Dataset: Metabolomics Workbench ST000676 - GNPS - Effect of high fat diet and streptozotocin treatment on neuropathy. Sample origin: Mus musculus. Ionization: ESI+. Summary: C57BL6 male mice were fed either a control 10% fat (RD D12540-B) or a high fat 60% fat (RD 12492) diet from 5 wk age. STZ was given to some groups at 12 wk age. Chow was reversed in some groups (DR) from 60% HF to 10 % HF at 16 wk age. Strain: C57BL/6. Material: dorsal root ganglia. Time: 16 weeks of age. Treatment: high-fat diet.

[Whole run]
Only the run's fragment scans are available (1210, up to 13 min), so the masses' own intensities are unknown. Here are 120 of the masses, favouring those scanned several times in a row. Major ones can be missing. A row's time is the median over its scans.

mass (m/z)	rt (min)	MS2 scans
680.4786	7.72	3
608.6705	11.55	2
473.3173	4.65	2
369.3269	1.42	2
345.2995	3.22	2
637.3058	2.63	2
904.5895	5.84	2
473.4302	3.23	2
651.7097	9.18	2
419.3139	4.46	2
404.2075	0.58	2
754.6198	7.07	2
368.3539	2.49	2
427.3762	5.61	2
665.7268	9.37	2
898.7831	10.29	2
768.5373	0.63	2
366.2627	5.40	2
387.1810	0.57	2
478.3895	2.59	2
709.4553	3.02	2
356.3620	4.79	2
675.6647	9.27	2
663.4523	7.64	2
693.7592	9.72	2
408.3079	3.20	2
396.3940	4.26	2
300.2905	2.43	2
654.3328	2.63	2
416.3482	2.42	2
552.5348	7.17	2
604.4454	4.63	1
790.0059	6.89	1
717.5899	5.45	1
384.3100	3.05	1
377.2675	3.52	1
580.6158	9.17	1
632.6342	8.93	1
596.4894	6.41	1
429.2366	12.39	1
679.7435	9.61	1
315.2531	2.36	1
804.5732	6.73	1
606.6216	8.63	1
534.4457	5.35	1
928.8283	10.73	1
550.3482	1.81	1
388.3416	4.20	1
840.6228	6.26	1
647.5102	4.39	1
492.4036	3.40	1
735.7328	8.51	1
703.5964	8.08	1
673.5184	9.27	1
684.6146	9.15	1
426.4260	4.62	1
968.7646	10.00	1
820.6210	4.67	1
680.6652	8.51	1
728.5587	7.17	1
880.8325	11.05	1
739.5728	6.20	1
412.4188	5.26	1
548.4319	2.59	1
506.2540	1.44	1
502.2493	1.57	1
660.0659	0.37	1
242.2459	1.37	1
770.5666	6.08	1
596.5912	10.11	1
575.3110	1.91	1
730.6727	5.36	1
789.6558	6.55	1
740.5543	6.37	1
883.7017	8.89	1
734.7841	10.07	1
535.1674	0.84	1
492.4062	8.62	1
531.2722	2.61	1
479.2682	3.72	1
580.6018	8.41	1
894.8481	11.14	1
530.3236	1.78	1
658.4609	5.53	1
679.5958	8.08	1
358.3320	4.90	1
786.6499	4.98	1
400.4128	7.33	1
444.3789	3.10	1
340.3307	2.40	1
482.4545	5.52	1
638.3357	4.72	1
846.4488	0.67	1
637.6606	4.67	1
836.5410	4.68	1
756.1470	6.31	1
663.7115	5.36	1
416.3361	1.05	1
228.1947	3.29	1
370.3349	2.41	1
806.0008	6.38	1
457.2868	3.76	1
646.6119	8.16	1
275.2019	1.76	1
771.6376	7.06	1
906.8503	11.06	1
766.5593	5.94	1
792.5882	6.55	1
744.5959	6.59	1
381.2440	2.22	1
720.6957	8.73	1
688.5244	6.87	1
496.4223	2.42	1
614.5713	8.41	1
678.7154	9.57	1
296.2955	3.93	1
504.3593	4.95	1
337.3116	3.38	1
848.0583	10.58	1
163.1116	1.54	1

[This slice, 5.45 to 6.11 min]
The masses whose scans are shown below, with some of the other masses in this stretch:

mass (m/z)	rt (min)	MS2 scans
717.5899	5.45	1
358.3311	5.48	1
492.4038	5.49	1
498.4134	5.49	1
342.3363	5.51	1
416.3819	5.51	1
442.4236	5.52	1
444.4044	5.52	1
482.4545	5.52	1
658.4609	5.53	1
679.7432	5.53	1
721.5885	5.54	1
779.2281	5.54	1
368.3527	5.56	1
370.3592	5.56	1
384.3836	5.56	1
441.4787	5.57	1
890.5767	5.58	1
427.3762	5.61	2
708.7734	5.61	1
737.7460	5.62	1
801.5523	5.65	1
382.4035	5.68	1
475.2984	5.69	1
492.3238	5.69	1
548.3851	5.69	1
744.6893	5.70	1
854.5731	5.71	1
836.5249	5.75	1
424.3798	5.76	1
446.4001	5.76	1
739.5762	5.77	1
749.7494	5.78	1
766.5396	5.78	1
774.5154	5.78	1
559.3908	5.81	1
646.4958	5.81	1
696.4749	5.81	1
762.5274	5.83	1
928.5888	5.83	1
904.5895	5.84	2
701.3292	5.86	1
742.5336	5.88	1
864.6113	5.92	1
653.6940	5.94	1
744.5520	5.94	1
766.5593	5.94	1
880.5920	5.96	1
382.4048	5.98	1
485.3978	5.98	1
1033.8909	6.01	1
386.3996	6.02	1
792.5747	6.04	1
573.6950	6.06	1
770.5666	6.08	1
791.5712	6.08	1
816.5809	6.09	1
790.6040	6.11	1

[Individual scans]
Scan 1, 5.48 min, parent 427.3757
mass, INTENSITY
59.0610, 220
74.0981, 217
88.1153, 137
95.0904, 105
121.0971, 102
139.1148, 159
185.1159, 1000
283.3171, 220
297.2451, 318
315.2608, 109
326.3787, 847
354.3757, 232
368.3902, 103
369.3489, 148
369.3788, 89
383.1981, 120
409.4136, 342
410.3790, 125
Ion formula C26H51O4+; adduct and structure open. This scan alone may not settle the call.

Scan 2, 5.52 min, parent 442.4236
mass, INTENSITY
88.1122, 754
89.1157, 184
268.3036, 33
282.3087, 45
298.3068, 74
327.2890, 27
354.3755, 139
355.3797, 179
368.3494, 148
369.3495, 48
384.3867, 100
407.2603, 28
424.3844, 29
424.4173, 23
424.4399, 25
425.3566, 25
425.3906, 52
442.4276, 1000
Best ion formula, uncertain: C27H56NO3+. This scan alone may not settle the call.

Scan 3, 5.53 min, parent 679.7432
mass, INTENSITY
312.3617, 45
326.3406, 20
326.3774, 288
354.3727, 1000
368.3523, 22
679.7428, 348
Ranked ion formulas (unconfirmed): C45H95N2O+ 0.57. If right, neutral C45H94N2O, [M+H]+. Assuming C45H95N2O+: fragments: 354.3727 C23H48NO+, 326.3774 C22H48N+.

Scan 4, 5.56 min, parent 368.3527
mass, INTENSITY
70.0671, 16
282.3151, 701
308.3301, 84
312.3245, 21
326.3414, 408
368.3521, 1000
Fragment formulas: 326.3414 C21H44NO+, 282.3151 C19H40N+. Ion formula C23H46NO2+; adduct and structure open.

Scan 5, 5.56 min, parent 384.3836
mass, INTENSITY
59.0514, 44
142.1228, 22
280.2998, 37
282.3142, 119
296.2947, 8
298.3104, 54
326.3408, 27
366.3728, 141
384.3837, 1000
Assigned ions: 366.3728 C24H48NO+, 298.3104 C19H40NO+, 282.3142 C19H40N+, 280.2998 C19H38N+. Ion formula C24H50NO2+; adduct and structure open.

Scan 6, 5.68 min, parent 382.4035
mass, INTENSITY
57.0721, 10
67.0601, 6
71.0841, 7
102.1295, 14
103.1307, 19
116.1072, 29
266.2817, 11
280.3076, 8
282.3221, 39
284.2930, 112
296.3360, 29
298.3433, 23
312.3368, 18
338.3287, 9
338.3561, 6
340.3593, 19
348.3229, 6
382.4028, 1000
Best ion formula, uncertain: C25H52NO+.
Possible structures for C25H51NO [M+H]+ (probability): N-heptyloctadecanamide, CCCCCCCCCCCCCCCCCC(=O)NCCCCCCC (10%); N-heptyl-16-methylheptadecanamide, CCCCCCCNC(=O)CCCCCCCCCCCCCCC(C)C (3%); N-(2-methylhexan-3-yl)octadecanamide, CCCCCCCCCCCCCCCCCC(=O)NC(CCC)C(C)C (3%); something else (84%)

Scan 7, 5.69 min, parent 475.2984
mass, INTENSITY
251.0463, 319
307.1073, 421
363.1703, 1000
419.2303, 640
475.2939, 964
Fragment formulas: 363.1703 C20H28O4P+, 307.1073 C16H20O4P+. Tentatively bis(2,4-ditert-butylphenyl) hydrogen phosphate, CC(C)(C)c1ccc(OP(=O)(O)Oc2ccc(C(C)(C)C)cc2C(C)(C)C)c(C(C)(C)C)c1 (C28H43O4P, [M+H]+). Likely class: Organic phosphoric acids and derivatives.
Possible structures for C28H43O4P [M+H]+ (probability): bis(2,4-ditert-butylphenyl) hydrogen phosphate, CC(C)(C)c1ccc(OP(=O)(O)Oc2ccc(C(C)(C)C)cc2C(C)(C)C)c(C(C)(C)C)c1 (59%); something else (41%)

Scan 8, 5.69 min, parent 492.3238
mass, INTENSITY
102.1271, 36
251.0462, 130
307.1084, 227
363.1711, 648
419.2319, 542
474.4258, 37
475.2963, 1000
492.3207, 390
Elutes with scan 7, and together they fit one molecule, C28H43O4P, as [M+H]+ there and [M+NH4]+ here. That would make the ion C28H47NO4P+.
Possible structures for C28H43O4P [M+NH4]+ (probability): bis(2,4-ditert-butylphenyl) hydrogen phosphate, CC(C)(C)c1ccc(OP(=O)(O)Oc2ccc(C(C)(C)C)cc2C(C)(C)C)c(C(C)(C)C)c1 (63%); something else (37%)

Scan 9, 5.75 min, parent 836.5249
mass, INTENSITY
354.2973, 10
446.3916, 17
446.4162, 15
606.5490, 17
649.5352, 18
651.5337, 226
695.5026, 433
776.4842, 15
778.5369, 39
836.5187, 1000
Fragments are those of a phosphatidylethanolamine. Mass fits PE 44:12, C49H74NO8P, as [M+H]+.

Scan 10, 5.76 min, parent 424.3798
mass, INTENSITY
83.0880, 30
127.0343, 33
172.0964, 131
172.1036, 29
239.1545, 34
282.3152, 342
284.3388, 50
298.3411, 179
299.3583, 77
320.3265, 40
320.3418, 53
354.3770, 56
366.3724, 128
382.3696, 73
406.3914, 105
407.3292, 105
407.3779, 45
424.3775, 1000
Losses from the precursor: C2H2O to 382.3696. Best ion formula, uncertain: C26H50NO3+. This scan alone may not settle the call.

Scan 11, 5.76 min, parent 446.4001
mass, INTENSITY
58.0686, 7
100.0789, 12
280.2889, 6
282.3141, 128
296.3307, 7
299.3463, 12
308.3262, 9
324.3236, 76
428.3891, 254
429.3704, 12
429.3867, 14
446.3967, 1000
Ion formula C29H52NO2+; adduct and structure open.

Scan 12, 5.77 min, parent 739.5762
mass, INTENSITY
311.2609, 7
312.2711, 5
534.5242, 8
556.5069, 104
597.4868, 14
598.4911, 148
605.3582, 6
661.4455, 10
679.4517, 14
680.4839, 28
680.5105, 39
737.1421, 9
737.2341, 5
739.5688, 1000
Best ion formula, uncertain: C40H81N2NaO6P+. This scan alone may not settle the call.

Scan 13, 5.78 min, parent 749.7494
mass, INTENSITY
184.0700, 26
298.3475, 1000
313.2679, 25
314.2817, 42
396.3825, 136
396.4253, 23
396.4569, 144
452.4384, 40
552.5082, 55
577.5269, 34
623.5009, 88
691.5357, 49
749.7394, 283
Ranked ion formulas (unconfirmed): C48H97N2O3+ 0.35.

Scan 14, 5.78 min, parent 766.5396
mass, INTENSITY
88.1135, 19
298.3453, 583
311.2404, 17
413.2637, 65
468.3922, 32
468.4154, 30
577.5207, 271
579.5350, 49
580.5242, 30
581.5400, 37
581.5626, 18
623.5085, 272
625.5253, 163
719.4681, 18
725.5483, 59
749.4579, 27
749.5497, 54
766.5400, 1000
Assigned product ions: 413.2637 C19H42O7P+, 298.3453 C20H44N+. Likely formula C43H76NO8P ([M+H]+, ion C43H77NO8P+).

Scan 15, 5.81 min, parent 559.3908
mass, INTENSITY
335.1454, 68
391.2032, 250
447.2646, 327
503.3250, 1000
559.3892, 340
Likely formula C34H55O4P ([M+H]+, ion C34H56O4P+).

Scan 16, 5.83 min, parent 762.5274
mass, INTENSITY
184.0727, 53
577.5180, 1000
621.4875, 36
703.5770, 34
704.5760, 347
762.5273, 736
Fragments are those of a phosphatidylserine. Mass fits PS 34:1, C40H76NO10P, as [M+H]+. Sum composition; the individual chains are not resolved.

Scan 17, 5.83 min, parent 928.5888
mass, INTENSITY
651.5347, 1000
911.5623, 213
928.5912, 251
Losses from the precursor: NH3 to 911.5623. A weak lead: PI 40:6, C49H83O13P, [M+NH4]+.

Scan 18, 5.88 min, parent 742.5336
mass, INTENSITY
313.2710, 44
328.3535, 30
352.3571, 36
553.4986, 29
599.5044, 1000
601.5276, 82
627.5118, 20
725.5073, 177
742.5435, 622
Losses from the precursor: NH3 to 725.5073.

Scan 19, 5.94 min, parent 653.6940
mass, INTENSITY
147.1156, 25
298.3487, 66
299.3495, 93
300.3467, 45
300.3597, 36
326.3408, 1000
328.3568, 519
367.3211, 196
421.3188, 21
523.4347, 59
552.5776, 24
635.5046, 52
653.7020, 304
Ranked ion formulas (unconfirmed): C42H89N2O2+ 0.17.

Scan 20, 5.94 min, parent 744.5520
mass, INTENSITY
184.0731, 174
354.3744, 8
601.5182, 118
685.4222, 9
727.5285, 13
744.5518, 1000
Assigned ions: 727.5285 C41H76O8P+, 601.5182 C39H69O4+, 354.3744 C23H48NO+, 184.0731 C5H15NO4P+. Best ion formula, uncertain: C41H79NO8P+. Likely class: Glycerophospholipids.

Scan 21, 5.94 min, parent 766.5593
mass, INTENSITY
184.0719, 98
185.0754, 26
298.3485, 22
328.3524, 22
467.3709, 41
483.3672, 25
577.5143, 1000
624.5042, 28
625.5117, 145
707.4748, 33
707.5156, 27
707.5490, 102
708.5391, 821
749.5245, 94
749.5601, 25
Fragments: 625.5117 C34H74O7P+, 467.3709 C28H51O5+. phosphatidylglycerol (or its isomer BMP); PG 34:1; C40H77O10P; [M+NH4]+. Only the total of carbons and double bonds is known.

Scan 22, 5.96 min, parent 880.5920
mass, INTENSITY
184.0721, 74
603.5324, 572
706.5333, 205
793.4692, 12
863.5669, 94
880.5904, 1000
Losses from the precursor: NH3 to 863.5669. Ion formula C45H87NO13P+; adduct and structure open. Likely class: Glycerophospholipids. This scan alone may not settle the call.

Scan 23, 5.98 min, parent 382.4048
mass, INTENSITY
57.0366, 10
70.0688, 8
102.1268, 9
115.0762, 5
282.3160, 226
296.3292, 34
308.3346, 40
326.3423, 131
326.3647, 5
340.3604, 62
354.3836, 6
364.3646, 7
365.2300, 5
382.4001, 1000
Losses from the precursor: C4H8 to 326.3423. Ranked ion formulas (unconfirmed): C25H52NO+ 0.77. If right, neutral C25H51NO, [M+H]+.

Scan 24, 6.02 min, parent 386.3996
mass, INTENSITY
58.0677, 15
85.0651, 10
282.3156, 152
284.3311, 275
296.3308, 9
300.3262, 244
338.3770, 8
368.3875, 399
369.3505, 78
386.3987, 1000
Ion formula C24H52NO2+; adduct and structure open.

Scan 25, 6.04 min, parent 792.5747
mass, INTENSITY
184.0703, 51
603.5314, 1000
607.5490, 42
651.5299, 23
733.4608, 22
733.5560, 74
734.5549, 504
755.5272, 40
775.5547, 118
Level 3: PG 36:2 | C42H79O10P | [M+NH4]+. Only the total of carbons and double bonds is known.

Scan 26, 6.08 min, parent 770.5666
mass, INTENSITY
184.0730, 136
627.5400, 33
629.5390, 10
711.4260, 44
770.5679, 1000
Best ion formula, uncertain: C43H81NO8P+.

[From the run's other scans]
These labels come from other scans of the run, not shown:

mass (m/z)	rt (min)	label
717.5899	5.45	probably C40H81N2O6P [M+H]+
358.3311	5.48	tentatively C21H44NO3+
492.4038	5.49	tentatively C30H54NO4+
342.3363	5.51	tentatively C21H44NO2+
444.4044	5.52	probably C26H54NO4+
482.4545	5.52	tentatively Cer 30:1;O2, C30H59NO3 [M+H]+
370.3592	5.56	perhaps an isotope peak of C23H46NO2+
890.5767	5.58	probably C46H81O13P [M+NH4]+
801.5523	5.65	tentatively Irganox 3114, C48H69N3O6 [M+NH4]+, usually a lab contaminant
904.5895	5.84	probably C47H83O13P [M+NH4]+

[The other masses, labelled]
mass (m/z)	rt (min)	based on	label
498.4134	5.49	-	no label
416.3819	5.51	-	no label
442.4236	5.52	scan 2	tentatively C27H56NO3+
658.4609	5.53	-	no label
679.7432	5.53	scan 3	no label
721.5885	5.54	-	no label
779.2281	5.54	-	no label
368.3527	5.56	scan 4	C23H46NO2+
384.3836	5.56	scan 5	C24H50NO2+
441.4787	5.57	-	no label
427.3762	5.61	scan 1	probably C26H51O4+
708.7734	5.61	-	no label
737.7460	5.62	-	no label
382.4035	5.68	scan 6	tentatively C25H52NO+
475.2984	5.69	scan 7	tentatively bis(2,4-ditert-butylphenyl) hydrogen phosphate, C28H43O4P [M+H]+, usually a lab contaminant
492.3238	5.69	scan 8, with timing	probably [M+NH4]+ of the molecule that gives 475.2984 (C28H43O4P), usually a lab contaminant
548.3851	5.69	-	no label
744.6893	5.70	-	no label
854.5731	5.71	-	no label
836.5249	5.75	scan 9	PE 44:12, C49H74NO8P [M+H]+
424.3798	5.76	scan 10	tentatively C26H50NO3+
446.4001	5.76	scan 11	C29H52NO2+
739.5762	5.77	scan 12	tentatively C40H81N2NaO6P+
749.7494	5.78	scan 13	no label
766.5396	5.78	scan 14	probably C43H76NO8P [M+H]+
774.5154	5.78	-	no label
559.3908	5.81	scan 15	probably C34H55O4P [M+H]+
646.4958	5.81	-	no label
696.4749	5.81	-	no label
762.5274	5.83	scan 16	PS 34:1, C40H76NO10P [M+H]+
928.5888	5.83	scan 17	tentatively PI 40:6, C49H83O13P [M+NH4]+
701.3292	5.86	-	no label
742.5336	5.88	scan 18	no label
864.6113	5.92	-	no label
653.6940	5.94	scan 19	no label
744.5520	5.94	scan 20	tentatively C41H79NO8P+
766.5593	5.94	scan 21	PG 34:1 or its isomer BMP, C40H77O10P [M+NH4]+
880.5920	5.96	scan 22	probably C45H87NO13P+
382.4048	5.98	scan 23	no label
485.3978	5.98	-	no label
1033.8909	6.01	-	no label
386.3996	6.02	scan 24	C24H52NO2+
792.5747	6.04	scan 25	PG 36:2 or its isomer BMP, C42H79O10P [M+NH4]+
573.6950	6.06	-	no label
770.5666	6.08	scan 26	tentatively C43H81NO8P+
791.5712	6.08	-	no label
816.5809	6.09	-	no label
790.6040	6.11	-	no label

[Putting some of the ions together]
- At 5.69 min, 2 masses probably come from one molecule, tentatively bis(2,4-ditert-butylphenyl) hydrogen phosphate (C28H43O4P), usually a lab contaminant: 475.2984 [M+H]+ and 492.3238 [M+NH4]+.